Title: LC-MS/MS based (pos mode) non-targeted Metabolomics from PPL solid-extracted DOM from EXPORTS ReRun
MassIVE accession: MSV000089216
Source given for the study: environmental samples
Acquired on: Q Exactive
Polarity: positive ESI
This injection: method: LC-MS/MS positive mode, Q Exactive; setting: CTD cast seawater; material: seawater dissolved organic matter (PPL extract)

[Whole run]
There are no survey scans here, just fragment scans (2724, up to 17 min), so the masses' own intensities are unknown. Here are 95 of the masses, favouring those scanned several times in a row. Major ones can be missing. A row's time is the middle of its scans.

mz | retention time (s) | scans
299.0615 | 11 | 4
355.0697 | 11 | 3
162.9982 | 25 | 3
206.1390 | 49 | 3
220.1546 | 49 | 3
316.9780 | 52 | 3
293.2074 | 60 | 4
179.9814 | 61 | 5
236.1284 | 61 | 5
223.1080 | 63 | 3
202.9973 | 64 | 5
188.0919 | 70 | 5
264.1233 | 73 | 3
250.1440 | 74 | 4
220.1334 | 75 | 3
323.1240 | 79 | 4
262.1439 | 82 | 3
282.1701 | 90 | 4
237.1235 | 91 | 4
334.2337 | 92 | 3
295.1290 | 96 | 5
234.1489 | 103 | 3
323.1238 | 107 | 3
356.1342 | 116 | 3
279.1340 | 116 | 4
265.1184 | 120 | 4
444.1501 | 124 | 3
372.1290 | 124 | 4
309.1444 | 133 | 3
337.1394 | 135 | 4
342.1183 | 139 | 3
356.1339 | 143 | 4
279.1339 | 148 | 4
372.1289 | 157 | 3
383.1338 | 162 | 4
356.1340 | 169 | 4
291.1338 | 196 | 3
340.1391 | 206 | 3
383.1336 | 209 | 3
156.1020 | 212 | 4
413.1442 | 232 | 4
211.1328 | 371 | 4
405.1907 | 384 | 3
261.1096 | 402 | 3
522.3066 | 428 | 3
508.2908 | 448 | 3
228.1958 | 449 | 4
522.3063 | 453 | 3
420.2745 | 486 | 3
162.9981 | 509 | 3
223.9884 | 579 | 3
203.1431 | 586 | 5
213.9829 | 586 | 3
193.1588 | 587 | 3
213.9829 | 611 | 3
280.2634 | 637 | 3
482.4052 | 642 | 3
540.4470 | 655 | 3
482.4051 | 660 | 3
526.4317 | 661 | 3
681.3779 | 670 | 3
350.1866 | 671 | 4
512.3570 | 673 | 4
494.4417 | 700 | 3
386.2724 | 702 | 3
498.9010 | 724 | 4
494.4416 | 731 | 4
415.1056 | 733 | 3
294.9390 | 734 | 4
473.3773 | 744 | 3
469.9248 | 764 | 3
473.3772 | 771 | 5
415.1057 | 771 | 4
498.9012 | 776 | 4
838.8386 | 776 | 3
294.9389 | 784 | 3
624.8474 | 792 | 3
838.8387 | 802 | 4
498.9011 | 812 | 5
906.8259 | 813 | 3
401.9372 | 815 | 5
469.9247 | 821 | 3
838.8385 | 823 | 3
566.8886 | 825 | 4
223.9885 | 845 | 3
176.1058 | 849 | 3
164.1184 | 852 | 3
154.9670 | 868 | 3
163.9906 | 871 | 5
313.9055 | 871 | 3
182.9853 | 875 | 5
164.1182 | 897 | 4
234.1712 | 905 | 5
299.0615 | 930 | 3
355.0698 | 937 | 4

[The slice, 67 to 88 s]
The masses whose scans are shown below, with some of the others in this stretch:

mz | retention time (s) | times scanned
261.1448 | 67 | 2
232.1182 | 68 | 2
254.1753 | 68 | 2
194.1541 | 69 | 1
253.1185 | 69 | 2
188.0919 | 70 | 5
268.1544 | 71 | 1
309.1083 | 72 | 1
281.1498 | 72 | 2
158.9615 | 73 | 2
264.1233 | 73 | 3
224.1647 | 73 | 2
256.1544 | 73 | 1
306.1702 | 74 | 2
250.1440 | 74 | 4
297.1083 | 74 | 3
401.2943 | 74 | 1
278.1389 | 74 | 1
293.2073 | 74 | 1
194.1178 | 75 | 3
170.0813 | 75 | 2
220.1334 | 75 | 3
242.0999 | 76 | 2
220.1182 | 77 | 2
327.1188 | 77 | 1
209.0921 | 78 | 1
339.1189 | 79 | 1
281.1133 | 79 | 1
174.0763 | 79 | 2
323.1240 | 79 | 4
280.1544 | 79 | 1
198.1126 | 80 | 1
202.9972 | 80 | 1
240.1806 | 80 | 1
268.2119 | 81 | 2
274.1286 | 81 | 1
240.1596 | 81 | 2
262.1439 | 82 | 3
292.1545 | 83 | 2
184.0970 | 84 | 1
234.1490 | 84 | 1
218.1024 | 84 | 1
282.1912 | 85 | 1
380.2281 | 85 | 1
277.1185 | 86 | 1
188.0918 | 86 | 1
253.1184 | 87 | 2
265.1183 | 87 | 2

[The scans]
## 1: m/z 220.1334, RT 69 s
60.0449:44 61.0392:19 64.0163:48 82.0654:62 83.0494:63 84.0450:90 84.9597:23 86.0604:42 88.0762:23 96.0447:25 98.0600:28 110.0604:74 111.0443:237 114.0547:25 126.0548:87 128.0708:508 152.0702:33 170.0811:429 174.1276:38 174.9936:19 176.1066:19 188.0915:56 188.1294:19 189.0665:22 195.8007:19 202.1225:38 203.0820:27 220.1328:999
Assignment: Likely formula C13H17NO2 ([M+H]+, ion C13H18NO2+). Estimated probability 0.79.
Fragment ions: 60.0449 C2H6NO+; 82.0654 C5H8N+; 83.0494 C5H7O+; 84.0450 C4H6NO+; 86.0604 C4H8NO+; 88.0762 C4H10NO+; 96.0447 C5H6NO+; 98.0600 C5H8NO+; 110.0604 C6H8NO+; 111.0443 C6H7O2+; 114.0547 C5H8NO2+; 126.0548 C6H8NO2+ (C7H10 lost); 128.0708 C6H10NO2+ (C7H8 lost); 152.0702 C8H10NO2+ (C5H8 lost); 174.1276 C12H16N+ (CH2O2 lost); 202.1225 C13H16NO+ (H2O lost); 220.1328 precursor

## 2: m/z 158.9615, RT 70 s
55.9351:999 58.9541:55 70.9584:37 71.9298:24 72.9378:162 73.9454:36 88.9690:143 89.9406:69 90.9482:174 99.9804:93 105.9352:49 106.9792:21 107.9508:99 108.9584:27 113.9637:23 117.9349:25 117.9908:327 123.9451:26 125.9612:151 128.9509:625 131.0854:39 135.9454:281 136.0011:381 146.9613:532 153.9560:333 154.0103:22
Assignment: Reads as salt cluster ion. Estimated probability 0.80.

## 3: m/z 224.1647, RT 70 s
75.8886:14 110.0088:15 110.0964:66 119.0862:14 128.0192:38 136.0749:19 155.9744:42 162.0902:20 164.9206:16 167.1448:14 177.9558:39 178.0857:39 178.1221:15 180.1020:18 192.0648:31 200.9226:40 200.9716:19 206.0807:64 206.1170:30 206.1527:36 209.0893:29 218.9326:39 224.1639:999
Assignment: Tentative composition C13H22NO2+. A better scan would help confirm this.

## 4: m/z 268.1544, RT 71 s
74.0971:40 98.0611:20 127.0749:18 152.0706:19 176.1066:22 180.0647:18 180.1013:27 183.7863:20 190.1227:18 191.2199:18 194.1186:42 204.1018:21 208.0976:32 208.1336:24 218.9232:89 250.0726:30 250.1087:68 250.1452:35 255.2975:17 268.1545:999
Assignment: Ion formula C14H22NO4+; adduct and structure open. A better scan would help confirm this. Estimated probability 0.94.
Fragment ions: 74.0971 C4H12N+; 98.0611 C5H8NO+; 127.0749 C7H11O2+; 152.0706 C8H10NO2+; 176.1066 C11H14NO+ (C3H8O3 lost); 190.1227 C12H16NO+ (C2H6O3 lost); 194.1186 C11H16NO2+ (C3H6O2 lost); 204.1018 C12H14NO2+; 208.0976 C11H14NO3+ (C3H8O lost); 208.1336 C12H18NO2+ (C2H4O2 lost); 250.1452 C14H20NO3+ (H2O lost); 268.1545 precursor

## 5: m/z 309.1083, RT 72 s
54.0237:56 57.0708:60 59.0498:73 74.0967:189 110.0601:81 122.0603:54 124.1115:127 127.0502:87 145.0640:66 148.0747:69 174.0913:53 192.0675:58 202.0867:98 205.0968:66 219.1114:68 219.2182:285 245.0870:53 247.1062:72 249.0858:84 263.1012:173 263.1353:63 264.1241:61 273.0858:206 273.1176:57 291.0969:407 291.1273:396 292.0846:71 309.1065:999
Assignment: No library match. Formula: undetermined. By mass alone: 127.0502 C5H7N2O2+, 122.0603 C7H8NO+, 110.0601 C6H8NO+, 74.0967 C4H12N+, 59.0498 C3H7O+.

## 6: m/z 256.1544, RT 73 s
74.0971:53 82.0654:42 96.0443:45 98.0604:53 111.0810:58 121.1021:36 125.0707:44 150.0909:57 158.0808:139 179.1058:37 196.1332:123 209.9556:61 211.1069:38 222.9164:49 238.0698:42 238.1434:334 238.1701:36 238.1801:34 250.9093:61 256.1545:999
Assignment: Tentative composition C13H22NO4+. Estimated probability 0.78.
Fragment ions: 74.0971 C4H12N+; 82.0654 C5H8N+; 96.0443 C5H6NO+; 98.0604 C5H8NO+; 111.0810 C7H11O+; 121.1021 C9H13+; 150.0909 C9H12NO+; 158.0808 C7H12NO3+ (C6H10O lost); 196.1332 C11H18NO2+ (C2H4O2 lost); 238.1434 C13H20NO3+ (H2O lost); 256.1545 precursor
Chance of each structure for C13H21NO4 [M+H]+: CCC(CC(=O)O)N1C(=O)CC(C)(C(C)C)C1=O 12%; none of these 88%

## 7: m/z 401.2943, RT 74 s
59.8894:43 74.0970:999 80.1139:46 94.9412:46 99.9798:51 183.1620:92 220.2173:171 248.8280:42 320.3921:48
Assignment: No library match. Ranked ion formulas (unconfirmed): C28H37N2+, score 0.09. By mass alone: 74.0970 C4H12N+.

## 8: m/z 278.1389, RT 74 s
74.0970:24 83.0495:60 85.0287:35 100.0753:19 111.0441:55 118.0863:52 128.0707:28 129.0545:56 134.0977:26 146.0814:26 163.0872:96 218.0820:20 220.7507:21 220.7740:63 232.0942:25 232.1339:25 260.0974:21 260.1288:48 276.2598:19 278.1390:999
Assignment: Ion formula C15H20NO4+; adduct and structure open. Estimated probability 0.98.
Fragment ions: 74.0970 C4H12N+; 83.0495 C5H7O+; 85.0287 C4H5O2+; 100.0753 C5H10NO+; 111.0441 C6H7O2+; 118.0863 C5H12NO2+; 128.0707 C6H10NO2+; 129.0545 C6H9O3+; 134.0977 C9H12N+; 146.0814 C6H12NO3+; 218.0820 C12H12NO3+ (C3H8O lost); 232.1339 C14H18NO2+ (CH2O2 lost); 260.1288 C15H18NO3+ (H2O lost); 278.1390 precursor

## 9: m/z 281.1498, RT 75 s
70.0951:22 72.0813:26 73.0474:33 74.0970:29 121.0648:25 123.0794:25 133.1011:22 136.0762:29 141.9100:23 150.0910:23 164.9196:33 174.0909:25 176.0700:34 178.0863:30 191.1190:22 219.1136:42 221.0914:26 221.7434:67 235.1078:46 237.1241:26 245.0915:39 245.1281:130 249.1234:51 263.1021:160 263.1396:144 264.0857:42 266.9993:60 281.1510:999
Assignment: Ion formula C14H21N2O4+; adduct and structure open. A better scan would help confirm this.

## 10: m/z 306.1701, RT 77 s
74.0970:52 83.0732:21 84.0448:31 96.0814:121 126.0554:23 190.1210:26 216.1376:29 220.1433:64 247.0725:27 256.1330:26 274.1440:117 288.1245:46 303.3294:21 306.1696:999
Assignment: Likely formula C17H23NO4 ([M+H]+, ion C17H24NO4+). Estimated probability 0.77.
Fragment ions: 74.0970 C4H12N+; 84.0448 C4H6NO+; 96.0814 C6H10N+; 126.0554 C6H8NO2+; 256.1330 C16H18NO2+; 274.1440 C16H20NO3+ (CH4O lost); 306.1696 precursor

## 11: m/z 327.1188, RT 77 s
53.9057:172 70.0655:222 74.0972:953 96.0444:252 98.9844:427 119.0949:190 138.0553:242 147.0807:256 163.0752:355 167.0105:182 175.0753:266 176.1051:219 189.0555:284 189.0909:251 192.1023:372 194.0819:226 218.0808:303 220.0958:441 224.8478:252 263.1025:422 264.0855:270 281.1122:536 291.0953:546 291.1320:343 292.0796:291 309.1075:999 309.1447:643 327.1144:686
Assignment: Tentative composition C14H19N2O7+.

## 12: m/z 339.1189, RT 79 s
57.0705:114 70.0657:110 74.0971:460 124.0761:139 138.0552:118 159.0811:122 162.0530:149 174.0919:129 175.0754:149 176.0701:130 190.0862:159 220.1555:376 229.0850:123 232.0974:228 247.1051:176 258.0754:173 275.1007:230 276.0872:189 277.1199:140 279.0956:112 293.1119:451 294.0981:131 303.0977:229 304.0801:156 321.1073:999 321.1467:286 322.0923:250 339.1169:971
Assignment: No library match. Formula: undetermined. Mass differences fit NH3 to 322.0923, 2 H2O to 303.0977, CH3NO to 294.0981. By mass alone: 138.0552 C7H8NO2+, 124.0761 C7H10NO+, 74.0971 C4H12N+, 70.0657 C4H8N+, 57.0705 C4H9+.

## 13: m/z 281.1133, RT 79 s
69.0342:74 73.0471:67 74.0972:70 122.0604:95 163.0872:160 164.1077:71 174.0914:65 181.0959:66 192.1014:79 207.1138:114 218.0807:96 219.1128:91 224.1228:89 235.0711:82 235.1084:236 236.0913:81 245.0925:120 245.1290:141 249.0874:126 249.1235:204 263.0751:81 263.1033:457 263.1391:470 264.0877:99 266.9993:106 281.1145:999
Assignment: Likely formula C13H16N2O5 ([M+H]+, ion C13H17N2O5+). Estimated probability 0.76.
Fragment ions: 69.0342 C4H5O+; 74.0972 C4H12N+; 122.0604 C7H8NO+; 163.0872 C9H11N2O+; 164.1077 C10H14NO+; 174.0914 C11H12NO+; 207.1138 C11H15N2O2+ (C2H2O3 lost); 219.1128 C12H15N2O2+ (CH2O3 lost); 235.0711 C11H11N2O4+ (C2H6O lost); 235.1084 C12H15N2O3+ (CH2O2 lost); 245.0925 C13H13N2O3+ (2 H2O lost); 249.0874 C12H13N2O4+ (CH4O lost); 263.1033 C13H15N2O4+ (H2O lost); 264.0877 C13H14NO5+ (NH3 lost); 281.1145 precursor

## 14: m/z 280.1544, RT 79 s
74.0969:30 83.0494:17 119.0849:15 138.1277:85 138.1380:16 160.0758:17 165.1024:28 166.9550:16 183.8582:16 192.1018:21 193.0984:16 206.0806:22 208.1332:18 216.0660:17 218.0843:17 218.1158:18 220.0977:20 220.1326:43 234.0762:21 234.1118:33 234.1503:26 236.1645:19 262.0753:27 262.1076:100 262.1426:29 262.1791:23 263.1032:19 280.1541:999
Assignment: Tentative composition C15H22NO4+.

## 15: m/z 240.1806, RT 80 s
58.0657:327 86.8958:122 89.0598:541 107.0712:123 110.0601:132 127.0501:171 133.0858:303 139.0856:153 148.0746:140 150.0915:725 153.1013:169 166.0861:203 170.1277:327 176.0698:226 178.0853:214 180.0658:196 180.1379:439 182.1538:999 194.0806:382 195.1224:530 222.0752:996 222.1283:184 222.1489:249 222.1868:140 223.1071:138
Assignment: Tentative composition C10H26NO5+.

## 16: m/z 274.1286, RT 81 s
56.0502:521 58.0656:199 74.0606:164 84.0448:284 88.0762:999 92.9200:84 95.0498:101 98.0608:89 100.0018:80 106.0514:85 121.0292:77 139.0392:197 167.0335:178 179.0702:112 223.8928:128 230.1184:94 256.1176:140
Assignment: Tentative composition C12H20NO6+. Estimated probability 0.53.
Fragment ions: 56.0502 C3H6N+; 58.0656 C3H8N+; 74.0606 C3H8NO+; 84.0448 C4H6NO+; 88.0762 C4H10NO+; 95.0498 C6H7O+; 98.0608 C5H8NO+; 121.0292 C7H5O2+; 139.0392 C7H7O3+; 179.0702 C10H11O3+

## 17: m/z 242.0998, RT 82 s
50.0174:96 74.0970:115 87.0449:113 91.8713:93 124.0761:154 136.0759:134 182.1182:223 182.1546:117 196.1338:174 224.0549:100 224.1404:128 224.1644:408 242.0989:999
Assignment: Ion formula C9H17NNaO5+; adduct and structure open. Another ion of the same compound would help confirm this.

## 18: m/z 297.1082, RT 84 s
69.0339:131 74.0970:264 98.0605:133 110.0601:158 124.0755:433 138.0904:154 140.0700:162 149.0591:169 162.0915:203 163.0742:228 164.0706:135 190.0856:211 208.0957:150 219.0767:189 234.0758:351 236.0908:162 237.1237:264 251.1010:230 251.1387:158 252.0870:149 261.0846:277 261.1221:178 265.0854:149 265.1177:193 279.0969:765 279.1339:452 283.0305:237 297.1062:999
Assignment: Tentative composition C13H17N2O6+.

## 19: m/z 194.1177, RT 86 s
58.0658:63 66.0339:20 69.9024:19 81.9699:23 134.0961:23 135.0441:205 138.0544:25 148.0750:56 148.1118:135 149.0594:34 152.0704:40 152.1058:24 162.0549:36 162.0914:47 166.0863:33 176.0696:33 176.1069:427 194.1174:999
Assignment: Likely formula C11H15NO2 ([M+H]+, ion C11H16NO2+). Estimated probability 0.88.
Fragment ions: 58.0658 C3H8N+; 66.0339 C4H4N+; 134.0961 C9H12N+ (C2H4O2 lost); 135.0441 C8H7O2+ (C3H9N lost); 138.0544 C7H8NO2+ (C4H8 lost); 148.1118 C10H14N+ (CH2O2 lost); 149.0594 C9H9O2+ (C2H7N lost); 152.0704 C8H10NO2+ (C3H6 lost); 162.0914 C10H12NO+ (CH4O lost); 166.0863 C9H12NO2+ (C2H4 lost); 176.1069 C11H14NO+ (H2O lost); 194.1174 precursor

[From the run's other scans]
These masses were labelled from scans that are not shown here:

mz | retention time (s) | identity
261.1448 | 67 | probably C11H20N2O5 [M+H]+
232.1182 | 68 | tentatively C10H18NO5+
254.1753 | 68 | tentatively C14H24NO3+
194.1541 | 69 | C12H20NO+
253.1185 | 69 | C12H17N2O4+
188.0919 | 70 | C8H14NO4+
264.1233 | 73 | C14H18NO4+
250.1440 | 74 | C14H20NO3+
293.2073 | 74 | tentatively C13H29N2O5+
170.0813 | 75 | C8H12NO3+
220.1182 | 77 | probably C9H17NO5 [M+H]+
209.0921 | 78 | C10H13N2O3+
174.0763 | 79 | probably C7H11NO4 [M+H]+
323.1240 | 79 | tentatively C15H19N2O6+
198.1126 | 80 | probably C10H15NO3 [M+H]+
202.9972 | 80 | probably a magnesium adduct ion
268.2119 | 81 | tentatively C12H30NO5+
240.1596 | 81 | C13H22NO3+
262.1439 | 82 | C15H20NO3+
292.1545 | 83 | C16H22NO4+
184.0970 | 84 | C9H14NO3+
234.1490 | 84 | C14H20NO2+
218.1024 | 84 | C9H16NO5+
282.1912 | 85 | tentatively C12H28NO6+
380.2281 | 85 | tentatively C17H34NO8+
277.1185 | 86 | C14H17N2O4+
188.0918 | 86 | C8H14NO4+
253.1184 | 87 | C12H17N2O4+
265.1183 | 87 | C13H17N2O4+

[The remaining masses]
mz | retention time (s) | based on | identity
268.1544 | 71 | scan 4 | probably C14H22NO4+
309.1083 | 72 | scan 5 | unassigned
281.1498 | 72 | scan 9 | probably C14H21N2O4+
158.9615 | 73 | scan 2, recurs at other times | probably a salt cluster ion (perhaps background, or a peak's tail)
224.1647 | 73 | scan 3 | tentatively C13H22NO2+
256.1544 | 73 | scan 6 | tentatively C13H22NO4+
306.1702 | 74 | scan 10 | probably C17H23NO4 [M+H]+
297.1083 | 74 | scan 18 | tentatively C13H17N2O6+
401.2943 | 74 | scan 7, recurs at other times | unassigned (perhaps background, or a peak's tail)
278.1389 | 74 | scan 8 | C15H20NO4+
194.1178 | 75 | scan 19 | probably C11H15NO2 [M+H]+
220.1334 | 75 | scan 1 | probably C13H17NO2 [M+H]+
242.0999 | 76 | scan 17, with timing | probably [M+Na]+ of the molecule that gives 220.1182 (C9H17NO5)
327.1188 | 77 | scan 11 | tentatively C14H19N2O7+
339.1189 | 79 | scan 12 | unassigned
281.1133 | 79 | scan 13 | probably C13H16N2O5 [M+H]+
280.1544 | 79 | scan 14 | tentatively C15H22NO4+
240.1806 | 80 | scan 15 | tentatively C10H26NO5+, in a PEG-type series, so probably a contaminant
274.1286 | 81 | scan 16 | tentatively C12H20NO6+

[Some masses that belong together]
- At 77 s, 2 masses probably come from one molecule, C9H17NO5: 220.1182 [M+H]+ and 242.0999 [M+Na]+.